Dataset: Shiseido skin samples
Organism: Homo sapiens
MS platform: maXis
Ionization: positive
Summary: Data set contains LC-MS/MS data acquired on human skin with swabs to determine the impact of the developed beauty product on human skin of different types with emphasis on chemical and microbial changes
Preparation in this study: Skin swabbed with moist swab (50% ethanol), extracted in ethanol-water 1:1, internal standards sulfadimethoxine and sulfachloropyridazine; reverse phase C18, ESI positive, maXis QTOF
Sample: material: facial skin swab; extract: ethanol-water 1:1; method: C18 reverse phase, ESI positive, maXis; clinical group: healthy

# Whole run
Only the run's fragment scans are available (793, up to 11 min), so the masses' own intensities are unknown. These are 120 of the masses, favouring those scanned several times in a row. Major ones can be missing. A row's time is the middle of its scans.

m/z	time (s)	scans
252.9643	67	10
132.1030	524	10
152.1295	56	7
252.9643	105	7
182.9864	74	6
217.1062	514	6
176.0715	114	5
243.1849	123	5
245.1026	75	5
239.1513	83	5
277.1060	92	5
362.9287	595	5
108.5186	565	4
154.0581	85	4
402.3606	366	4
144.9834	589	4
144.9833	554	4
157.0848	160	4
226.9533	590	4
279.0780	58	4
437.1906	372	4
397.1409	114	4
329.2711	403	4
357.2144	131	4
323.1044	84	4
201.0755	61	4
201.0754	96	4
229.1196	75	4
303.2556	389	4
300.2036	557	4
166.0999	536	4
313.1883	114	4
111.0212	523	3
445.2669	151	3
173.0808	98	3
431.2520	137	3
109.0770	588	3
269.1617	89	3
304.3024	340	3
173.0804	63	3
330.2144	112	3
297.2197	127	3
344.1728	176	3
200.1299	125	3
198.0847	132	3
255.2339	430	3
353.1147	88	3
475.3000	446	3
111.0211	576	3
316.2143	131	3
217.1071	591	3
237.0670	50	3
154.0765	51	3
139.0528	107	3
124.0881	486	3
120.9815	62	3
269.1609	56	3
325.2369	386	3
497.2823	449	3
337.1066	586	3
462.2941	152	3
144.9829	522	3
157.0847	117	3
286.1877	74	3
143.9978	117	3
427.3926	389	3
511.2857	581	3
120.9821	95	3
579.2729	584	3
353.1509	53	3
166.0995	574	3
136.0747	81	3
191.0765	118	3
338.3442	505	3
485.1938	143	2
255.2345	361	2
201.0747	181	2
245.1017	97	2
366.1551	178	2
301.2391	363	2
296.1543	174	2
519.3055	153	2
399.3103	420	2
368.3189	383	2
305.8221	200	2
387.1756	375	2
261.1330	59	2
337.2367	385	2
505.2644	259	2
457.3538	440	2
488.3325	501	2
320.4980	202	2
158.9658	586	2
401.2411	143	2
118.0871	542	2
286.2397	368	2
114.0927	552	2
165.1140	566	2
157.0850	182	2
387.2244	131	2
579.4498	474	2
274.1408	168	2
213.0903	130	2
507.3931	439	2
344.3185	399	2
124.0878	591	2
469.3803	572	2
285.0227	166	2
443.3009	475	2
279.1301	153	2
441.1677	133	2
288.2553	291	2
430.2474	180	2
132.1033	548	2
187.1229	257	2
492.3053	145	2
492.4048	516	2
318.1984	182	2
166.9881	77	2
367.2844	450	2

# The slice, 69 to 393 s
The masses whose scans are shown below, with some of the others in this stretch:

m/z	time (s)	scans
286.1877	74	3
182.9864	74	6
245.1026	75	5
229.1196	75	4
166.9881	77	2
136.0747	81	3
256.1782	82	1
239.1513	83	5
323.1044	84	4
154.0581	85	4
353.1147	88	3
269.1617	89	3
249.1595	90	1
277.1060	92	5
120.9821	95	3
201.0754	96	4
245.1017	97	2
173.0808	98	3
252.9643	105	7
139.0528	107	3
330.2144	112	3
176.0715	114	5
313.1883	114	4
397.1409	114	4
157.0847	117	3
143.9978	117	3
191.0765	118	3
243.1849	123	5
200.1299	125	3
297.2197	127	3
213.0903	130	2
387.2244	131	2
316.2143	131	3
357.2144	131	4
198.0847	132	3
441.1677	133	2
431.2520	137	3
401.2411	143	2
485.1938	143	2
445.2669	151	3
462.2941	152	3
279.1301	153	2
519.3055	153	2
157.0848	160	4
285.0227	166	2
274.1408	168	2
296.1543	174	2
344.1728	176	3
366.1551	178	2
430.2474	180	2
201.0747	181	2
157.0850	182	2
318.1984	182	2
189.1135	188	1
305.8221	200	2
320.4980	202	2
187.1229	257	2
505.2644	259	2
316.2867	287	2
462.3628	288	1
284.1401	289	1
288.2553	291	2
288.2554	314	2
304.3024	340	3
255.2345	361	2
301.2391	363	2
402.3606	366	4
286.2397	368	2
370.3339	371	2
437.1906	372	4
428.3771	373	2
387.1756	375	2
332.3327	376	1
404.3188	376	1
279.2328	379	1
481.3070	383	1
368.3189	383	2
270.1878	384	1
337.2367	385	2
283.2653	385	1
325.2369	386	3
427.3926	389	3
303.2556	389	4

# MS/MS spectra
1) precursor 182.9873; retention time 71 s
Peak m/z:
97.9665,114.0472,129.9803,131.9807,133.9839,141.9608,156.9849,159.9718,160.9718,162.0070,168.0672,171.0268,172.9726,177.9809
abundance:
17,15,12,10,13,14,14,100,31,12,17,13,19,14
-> Tentative composition C9H4NaOS+. A better scan would help confirm this. Much of the strong signal is not assigned to this ion.

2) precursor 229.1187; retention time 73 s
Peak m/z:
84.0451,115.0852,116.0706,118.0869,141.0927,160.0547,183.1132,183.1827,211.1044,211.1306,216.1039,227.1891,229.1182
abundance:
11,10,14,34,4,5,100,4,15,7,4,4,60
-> Ion C10H17N2O4+, likely [M+H]+ of C10H16N2O4; structure open. Estimated probability 0.83.
Structure candidates for C10H16N2O4 [M+H]+, most likely first: Pyroglutamylvaline, CC(C)C(NC(=O)C1CCC(=O)N1)C(=O)O, p=25%; something else, p=75%
Annotated peaks: 229.1182 = C10H17N2O4+ precursor; 183.1132 = C9H15N2O2+ (CH2O2 lost); 141.0927 = C8H13O2+ (C2H4N2O2 lost); 118.0869 = C5H12NO2+ (C5H5NO2 lost); 116.0706 = C5H10NO2+ (C5H7NO2 lost); 115.0852 = C5H11N2O+ (C5H6O3 lost); 84.0451 = C4H6NO+ (C6H11NO3 lost)

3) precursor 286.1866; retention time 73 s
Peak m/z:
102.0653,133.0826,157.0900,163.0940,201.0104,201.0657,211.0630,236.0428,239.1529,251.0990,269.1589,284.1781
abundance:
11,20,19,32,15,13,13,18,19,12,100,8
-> Ion formula C11H28NO7+; adduct and structure open. A better scan would help confirm this.

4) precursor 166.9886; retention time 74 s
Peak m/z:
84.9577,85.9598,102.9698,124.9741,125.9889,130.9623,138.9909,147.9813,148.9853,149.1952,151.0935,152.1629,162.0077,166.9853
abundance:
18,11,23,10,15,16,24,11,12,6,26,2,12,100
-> Reads as inorganic or metal-containing ion. A better scan would help confirm this. Estimated probability 0.74.

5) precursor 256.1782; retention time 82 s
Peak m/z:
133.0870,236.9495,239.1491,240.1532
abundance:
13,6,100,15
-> [M+NH4]+ of C10H22O6, probably pentaethylene glycol, OCCOCCOCCOCCOCCO. Estimated probability 0.90. Class: Organooxygen compounds.
Structure candidates for C10H22O6 [M+NH4]+, most likely first: pentaethylene glycol, OCCOCCOCCOCCOCCO, p=90%; something else, p=10%
Annotated peaks: 239.1491 = C10H23O6+ (NH3 lost); 133.0870 = C6H13O3+

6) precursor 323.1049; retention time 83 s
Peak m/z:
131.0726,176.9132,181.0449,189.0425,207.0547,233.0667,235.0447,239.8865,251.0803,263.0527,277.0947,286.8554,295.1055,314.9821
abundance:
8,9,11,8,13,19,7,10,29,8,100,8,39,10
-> Tentative composition C18H15N2O4+. A better scan would help confirm this. Estimated probability 0.72.
Structure candidates for C18H14N2O4 [M+H]+, most likely first: CC(C(=O)O)N1C(=O)c2ccccc2N2C(=O)c3ccccc3C21 (in silico), p=12%; something else, p=88%
Annotated peaks: 295.1055 = C17H15N2O3+ (CO lost); 277.0947 = C17H13N2O2+ (CH2O2 lost); 251.0803 = C15H11N2O2+ (C3H4O2 lost); 207.0547 = C13H7N2O+ (C5H8O3 lost)

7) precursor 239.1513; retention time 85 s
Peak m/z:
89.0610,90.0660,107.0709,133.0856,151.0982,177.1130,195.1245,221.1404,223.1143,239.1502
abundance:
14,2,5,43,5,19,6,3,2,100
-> Appears at about the same time as scan 5, and together they fit one molecule, C10H22O6, as [M+NH4]+ there and [M+H]+ here. C10H22O6, seen as [M+H]+; assigned to pentaethylene glycol, OCCOCCOCCOCCOCCO. Estimated probability 0.92. Class: Organooxygen compounds.
Structure candidates for C10H22O6 [M+H]+, most likely first: pentaethylene glycol, OCCOCCOCCOCCOCCO, p=92%; something else, p=8%
Annotated peaks: 239.1502 = C10H23O6+ precursor; 221.1404 = C10H21O5+ (H2O lost); 195.1245 = C8H19O5+ (C2H4O lost); 177.1130 = C8H17O4+ (C2H6O2 lost); 151.0982 = C6H15O4+ (C4H8O2 lost); 133.0856 = C6H13O3+ (C4H10O3 lost); 107.0709 = C4H11O3+ (C6H12O3 lost); 89.0610 = C4H9O2+ (C6H14O4 lost)

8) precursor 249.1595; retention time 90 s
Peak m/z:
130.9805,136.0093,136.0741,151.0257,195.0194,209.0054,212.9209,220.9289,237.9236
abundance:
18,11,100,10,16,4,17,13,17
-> Tentative composition C12H22N2NaO2+. This ion alone may not settle the call.

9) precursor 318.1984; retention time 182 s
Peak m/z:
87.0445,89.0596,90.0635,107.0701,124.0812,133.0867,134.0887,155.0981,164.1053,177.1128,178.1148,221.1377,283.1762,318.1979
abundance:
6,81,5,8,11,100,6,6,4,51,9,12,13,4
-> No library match. No formula scored well. By mass alone: 107.0701 C4H11O3+, 89.0596 C4H9O2+, 87.0445 C4H7O2+. Often a marker: 89.0596 (polyethylene glycol unit); isomers are possible.

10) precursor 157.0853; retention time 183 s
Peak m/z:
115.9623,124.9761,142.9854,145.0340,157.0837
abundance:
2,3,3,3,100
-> Reads as inorganic or metal-containing ion. A better scan would help confirm this. Estimated probability 0.76.

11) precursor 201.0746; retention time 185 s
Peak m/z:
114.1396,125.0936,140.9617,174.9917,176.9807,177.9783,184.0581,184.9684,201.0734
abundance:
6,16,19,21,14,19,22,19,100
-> Reads as inorganic or metal-containing ion. A better scan would help confirm this. Estimated probability 0.78.

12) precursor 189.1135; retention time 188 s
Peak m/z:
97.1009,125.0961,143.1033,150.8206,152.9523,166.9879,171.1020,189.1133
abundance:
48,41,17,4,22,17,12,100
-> Ion C9H17O4+, likely [M+H]+ of C9H16O4; structure open. Estimated probability 0.93.
Structure candidates for C9H16O4 [M+H]+, most likely first: Azelaic acid, O=C(O)CCCCCCCC(=O)O, p=15%; something else, p=85%
Annotated peaks: 189.1133 = C9H17O4+ precursor; 171.1020 = C9H15O3+ (H2O lost); 125.0961 = C8H13O+ (CH2O2 + H2O lost); 97.1009 = C7H13+ (C2H4O4 lost)

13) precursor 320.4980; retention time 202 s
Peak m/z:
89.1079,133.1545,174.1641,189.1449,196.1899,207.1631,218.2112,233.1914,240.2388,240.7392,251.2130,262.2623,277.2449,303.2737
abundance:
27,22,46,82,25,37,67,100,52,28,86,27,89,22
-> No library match. No formula scored well. By mass alone: 89.1079 C4H13N2+.

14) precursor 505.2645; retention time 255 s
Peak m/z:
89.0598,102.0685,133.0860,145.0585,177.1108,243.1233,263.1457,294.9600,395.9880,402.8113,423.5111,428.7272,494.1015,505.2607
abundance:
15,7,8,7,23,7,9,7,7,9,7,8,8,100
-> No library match. No formula scored well. By mass alone: 89.0598 C4H9O2+. Often a marker: 89.0598 (polyethylene glycol unit); isomers are possible.

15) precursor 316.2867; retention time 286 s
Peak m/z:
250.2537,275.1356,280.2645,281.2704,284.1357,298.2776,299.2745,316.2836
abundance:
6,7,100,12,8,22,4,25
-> Ion C18H38NO3+, likely [M+H]+ of C18H37NO3; structure open. Estimated probability 0.78.
Annotated peaks: 316.2836 = C18H38NO3+ precursor; 298.2776 = C18H36NO2+ (H2O lost); 280.2645 = C18H34NO+ (2 H2O lost); 250.2537 = C17H32N+

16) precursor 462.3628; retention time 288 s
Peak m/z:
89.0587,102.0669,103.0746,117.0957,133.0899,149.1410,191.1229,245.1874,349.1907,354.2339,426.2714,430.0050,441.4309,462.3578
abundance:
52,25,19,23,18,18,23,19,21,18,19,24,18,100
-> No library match. No formula scored well. By mass alone: 149.1410 C5H17N4O+, 89.0587 C4H9O2+. Often a marker: 89.0587 (polyethylene glycol unit); isomers are possible.

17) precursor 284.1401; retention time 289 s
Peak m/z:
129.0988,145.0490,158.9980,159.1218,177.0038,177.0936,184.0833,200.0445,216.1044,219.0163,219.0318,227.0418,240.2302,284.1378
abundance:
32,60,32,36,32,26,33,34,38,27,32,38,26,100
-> Tentative composition C16H18N3O2+. Much of the strong signal is not assigned to this ion.

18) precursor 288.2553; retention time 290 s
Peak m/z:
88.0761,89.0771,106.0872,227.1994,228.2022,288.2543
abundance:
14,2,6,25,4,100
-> [M+H]+ of C16H33NO3; a weak lead is Lauryl diethanolamide, CCCCCCCCCCCC(=O)N(CCO)CCO or something close to it. Estimated probability 0.59.
Annotated peaks: 288.2543 = C16H34NO3+ precursor; 227.1994 = C14H27O2+ (C2H7NO lost); 106.0872 = C4H12NO2+ (C12H22O lost); 88.0761 = C4H10NO+

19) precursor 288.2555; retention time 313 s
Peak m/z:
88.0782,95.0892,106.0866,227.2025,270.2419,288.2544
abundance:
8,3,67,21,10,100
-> [M+H]+ of C16H33NO3; a weak lead is Lauryl diethanolamide, CCCCCCCCCCCC(=O)N(CCO)CCO or something close to it. A better scan would help confirm this. Estimated probability 0.56.
Structure candidates for C16H33NO3 [M+H]+, most likely first: Lauryl diethanolamide, CCCCCCCCCCCC(=O)N(CCO)CCO, p=31%; something else, p=69%
Annotated peaks: 270.2419 = C16H32NO2+ (H2O lost); 227.2025 = C14H27O2+ (C2H7NO lost); 106.0866 = C4H12NO2+ (C12H22O lost)

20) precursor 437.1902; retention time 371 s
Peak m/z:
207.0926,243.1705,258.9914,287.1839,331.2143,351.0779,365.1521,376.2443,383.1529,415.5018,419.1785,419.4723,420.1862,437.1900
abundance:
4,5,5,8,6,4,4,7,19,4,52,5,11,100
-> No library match. Formula candidates: C25H29N2O3S+, score 0.13. Mass differences fit H2O to 419.1785.

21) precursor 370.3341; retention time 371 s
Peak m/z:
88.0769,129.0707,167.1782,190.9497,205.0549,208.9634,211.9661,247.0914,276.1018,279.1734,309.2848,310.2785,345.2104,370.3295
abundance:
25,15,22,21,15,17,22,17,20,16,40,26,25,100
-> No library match. No formula scored well. By mass alone: 167.1782 C12H23+, 88.0769 C4H10NO+.

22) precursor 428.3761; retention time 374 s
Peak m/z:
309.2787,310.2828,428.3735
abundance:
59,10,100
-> [M]+ of C25H50NO4; a weak lead is CCCCCCCCC=CCCCCCCCC(=O)OCC[N+](C)(CCO)CCO or something close to it. Estimated probability 0.59.
Annotated peaks: 428.3735 = C25H50NO4+ precursor; 309.2787 = C20H37O2+ (C5H13NO2 lost)

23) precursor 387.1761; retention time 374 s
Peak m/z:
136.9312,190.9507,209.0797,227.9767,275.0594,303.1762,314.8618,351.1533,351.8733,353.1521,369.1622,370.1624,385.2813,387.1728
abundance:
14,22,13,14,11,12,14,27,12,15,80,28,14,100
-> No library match. No formula scored well. Mass differences fit 2 H2O to 351.1533.

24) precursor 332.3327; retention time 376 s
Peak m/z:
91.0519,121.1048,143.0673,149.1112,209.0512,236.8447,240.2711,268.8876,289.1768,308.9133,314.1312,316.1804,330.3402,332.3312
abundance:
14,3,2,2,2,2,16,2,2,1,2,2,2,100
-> [M]+ of C23H42N; probably Benzyl-dimethyl-tetradecylammonium, CCCCCCCCCCCCCC[N+](C)(C)Cc1ccccc1 or a near isomer.

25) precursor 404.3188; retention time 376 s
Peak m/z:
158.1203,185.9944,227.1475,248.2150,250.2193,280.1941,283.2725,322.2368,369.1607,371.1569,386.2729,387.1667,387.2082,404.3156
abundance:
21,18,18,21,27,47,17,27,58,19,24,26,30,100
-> Tentative composition C25H42NO3+. A better scan would help confirm this.

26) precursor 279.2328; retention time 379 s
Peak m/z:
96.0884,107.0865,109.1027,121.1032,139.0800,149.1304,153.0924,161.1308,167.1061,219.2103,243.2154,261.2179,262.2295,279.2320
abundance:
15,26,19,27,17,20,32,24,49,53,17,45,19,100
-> Ion formula C18H31O2+; adduct and structure open.

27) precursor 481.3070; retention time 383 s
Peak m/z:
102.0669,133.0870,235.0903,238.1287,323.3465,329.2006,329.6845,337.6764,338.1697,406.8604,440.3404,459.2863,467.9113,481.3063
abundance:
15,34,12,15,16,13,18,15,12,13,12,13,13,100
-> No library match. No formula scored well.

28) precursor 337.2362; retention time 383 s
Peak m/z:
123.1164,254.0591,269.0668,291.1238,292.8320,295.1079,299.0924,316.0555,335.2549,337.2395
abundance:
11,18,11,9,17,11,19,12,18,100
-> Tentative composition C20H33O4+. A better scan would help confirm this.

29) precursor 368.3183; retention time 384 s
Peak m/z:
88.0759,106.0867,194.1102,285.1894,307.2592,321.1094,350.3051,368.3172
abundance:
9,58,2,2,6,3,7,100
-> Probably FA 18:2 amide of diethanolamine, C22H41NO3, as [M+H]+. Estimated probability 0.76.
Annotated peaks: 368.3172 = C22H42NO3+ precursor; 350.3051 = C22H40NO2+ (H2O lost); 106.0867 = C4H12NO2+; 88.0759 = C4H10NO+

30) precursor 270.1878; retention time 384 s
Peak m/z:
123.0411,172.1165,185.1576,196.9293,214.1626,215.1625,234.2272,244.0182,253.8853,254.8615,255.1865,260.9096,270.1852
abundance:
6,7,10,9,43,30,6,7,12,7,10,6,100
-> Tentative composition C18H24NO+. A better scan would help confirm this.

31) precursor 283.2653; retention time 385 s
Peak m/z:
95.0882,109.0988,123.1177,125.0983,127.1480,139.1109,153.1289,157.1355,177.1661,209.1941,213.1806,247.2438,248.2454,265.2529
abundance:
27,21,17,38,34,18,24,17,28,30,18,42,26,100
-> Ion formula C18H35O2+; adduct and structure open.

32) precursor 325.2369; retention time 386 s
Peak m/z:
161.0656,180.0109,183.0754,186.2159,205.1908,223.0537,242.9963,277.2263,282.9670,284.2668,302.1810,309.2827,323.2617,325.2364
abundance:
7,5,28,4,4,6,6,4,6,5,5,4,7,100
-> Ion formula C17H34NaO4+; adduct and structure open. This ion alone may not settle the call.

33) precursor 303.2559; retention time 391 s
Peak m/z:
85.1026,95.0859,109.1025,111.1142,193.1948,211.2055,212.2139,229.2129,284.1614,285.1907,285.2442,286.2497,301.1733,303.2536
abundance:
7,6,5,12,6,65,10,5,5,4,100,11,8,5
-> C17H34O4, [M+H]+: MG 14:0 or an isomer (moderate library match).
Annotated peaks: 303.2536 = C17H35O4+ precursor; 285.2442 = C17H33O3+ (H2O lost); 211.2055 = C14H27O+ (C3H8O3 lost); 193.1948 = C14H25+; 109.1025 = C8H13+; 95.0859 = C7H11+; 85.1026 = C6H13+

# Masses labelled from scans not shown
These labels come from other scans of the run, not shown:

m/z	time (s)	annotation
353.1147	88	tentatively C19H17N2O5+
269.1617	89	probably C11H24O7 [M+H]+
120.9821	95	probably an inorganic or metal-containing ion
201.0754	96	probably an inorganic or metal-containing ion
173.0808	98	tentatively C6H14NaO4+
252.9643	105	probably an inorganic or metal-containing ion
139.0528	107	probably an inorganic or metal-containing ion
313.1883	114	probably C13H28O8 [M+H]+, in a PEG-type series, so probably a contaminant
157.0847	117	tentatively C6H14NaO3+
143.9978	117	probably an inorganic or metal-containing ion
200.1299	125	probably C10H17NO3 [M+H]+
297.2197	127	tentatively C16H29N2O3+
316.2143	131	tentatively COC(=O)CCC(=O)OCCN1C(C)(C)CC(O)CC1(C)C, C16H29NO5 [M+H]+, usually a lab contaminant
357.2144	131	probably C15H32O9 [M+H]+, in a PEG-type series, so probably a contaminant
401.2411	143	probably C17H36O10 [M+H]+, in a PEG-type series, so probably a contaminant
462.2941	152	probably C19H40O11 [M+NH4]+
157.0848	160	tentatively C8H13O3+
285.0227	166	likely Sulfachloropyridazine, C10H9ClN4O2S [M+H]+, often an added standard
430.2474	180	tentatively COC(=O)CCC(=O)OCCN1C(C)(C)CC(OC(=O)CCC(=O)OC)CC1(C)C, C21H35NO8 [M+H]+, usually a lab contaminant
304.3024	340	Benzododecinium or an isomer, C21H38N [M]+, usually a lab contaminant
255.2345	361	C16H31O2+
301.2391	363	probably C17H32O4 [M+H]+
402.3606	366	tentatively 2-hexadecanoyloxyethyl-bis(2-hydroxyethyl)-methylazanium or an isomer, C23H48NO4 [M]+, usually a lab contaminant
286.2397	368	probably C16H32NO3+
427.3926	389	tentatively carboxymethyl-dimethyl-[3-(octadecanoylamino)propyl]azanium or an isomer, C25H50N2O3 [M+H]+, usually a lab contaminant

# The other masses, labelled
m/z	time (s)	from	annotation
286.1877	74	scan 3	probably C11H28NO7+
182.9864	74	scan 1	tentatively C9H4NaOS+ (the spectrum may be mixed)
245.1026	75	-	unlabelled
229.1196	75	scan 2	probably C10H16N2O4 [M+H]+
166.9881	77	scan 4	probably an inorganic or metal-containing ion
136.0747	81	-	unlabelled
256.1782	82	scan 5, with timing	probably [M+NH4]+ of the molecule that gives 239.1513 (pentaethylene glycol), usually a lab contaminant
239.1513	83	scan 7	pentaethylene glycol, C10H22O6 [M+H]+, usually a lab contaminant
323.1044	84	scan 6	tentatively C18H15N2O4+
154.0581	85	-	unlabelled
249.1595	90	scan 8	tentatively C12H22N2NaO2+
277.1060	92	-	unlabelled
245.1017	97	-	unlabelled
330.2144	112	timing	probably [M+NH4]+ of the molecule that gives 313.1883 (C13H28O8), in a PEG-type series, so probably a contaminant
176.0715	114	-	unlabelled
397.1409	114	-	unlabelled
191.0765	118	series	probably an ethoxylated polymer, in a series with steps of C2H4O
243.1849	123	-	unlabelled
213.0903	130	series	probably an ethoxylated polymer, in a series with steps of C2H4O
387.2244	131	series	probably an ethoxylated polymer, in a series with steps of C2H4O
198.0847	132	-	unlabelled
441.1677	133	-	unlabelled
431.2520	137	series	probably an ethoxylated polymer, in a series with steps of C2H4O
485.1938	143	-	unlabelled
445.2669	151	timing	probably [M+H]+ of the molecule that gives 462.2941 (C19H40O11)
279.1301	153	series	probably an ethoxylated polymer, in a series with steps of C2H4O
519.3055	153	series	probably an ethoxylated polymer, in a series with steps of C2H4O
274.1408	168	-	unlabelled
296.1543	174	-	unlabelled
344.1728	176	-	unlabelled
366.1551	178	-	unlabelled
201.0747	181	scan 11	probably an inorganic or metal-containing ion
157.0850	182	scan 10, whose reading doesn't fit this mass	unlabelled
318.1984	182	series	probably an ethoxylated polymer, in a series with steps of C2H4O
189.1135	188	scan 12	probably C9H16O4 [M+H]+
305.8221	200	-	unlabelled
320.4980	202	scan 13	unlabelled
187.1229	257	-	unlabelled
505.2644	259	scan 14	unlabelled
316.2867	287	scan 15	probably C18H37NO3 [M+H]+
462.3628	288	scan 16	unlabelled
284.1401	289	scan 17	tentatively C16H18N3O2+ (the spectrum may be mixed)
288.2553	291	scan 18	tentatively Lauryl diethanolamide or an isomer, C16H33NO3 [M+H]+, usually a lab contaminant
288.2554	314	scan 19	tentatively Lauryl diethanolamide or an isomer, C16H33NO3 [M+H]+, usually a lab contaminant
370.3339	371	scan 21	unlabelled
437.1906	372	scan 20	unlabelled
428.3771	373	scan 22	tentatively CCCCCCCCC=CCCCCCCCC(=O)OCC[N+](C)(CCO)CCO or an isomer, C25H50NO4 [M]+, usually a lab contaminant
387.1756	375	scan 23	unlabelled
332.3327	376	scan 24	likely Benzyl-dimethyl-tetradecylammonium or an isomer, C23H42N [M]+, usually a lab contaminant
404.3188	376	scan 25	tentatively C25H42NO3+
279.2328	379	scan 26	probably C18H31O2+
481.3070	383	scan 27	unlabelled
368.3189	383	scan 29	likely FA 18:2 amide of diethanolamine, C22H41NO3 [M+H]+, usually a lab contaminant
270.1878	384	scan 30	tentatively C18H24NO+
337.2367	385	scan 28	tentatively C20H33O4+
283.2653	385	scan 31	probably C18H35O2+
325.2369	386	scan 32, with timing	probably [M+Na]+ of the molecule that gives 303.2556 (tentatively MG 14:0 or an isomer)
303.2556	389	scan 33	tentatively MG 14:0 or an isomer, C17H34O4 [M+H]+

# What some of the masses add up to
- At 83 s, 2 masses probably come from one molecule, pentaethylene glycol (C10H22O6), usually a lab contaminant: 239.1513 [M+H]+ and 256.1782 [M+NH4]+.
- At 114 s, 2 masses probably come from one molecule, C13H28O8, in a PEG-type series, so probably a contaminant: 313.1883 [M+H]+ and 330.2144 [M+NH4]+.
- At 152 s, 2 masses probably come from one molecule, C19H40O11: 462.2941 [M+NH4]+ and 445.2669 [M+H]+.
- At 389 s, 2 masses probably come from one molecule, tentatively MG 14:0 or an isomer (C17H34O4): 303.2556 [M+H]+ and 325.2369 [M+Na]+.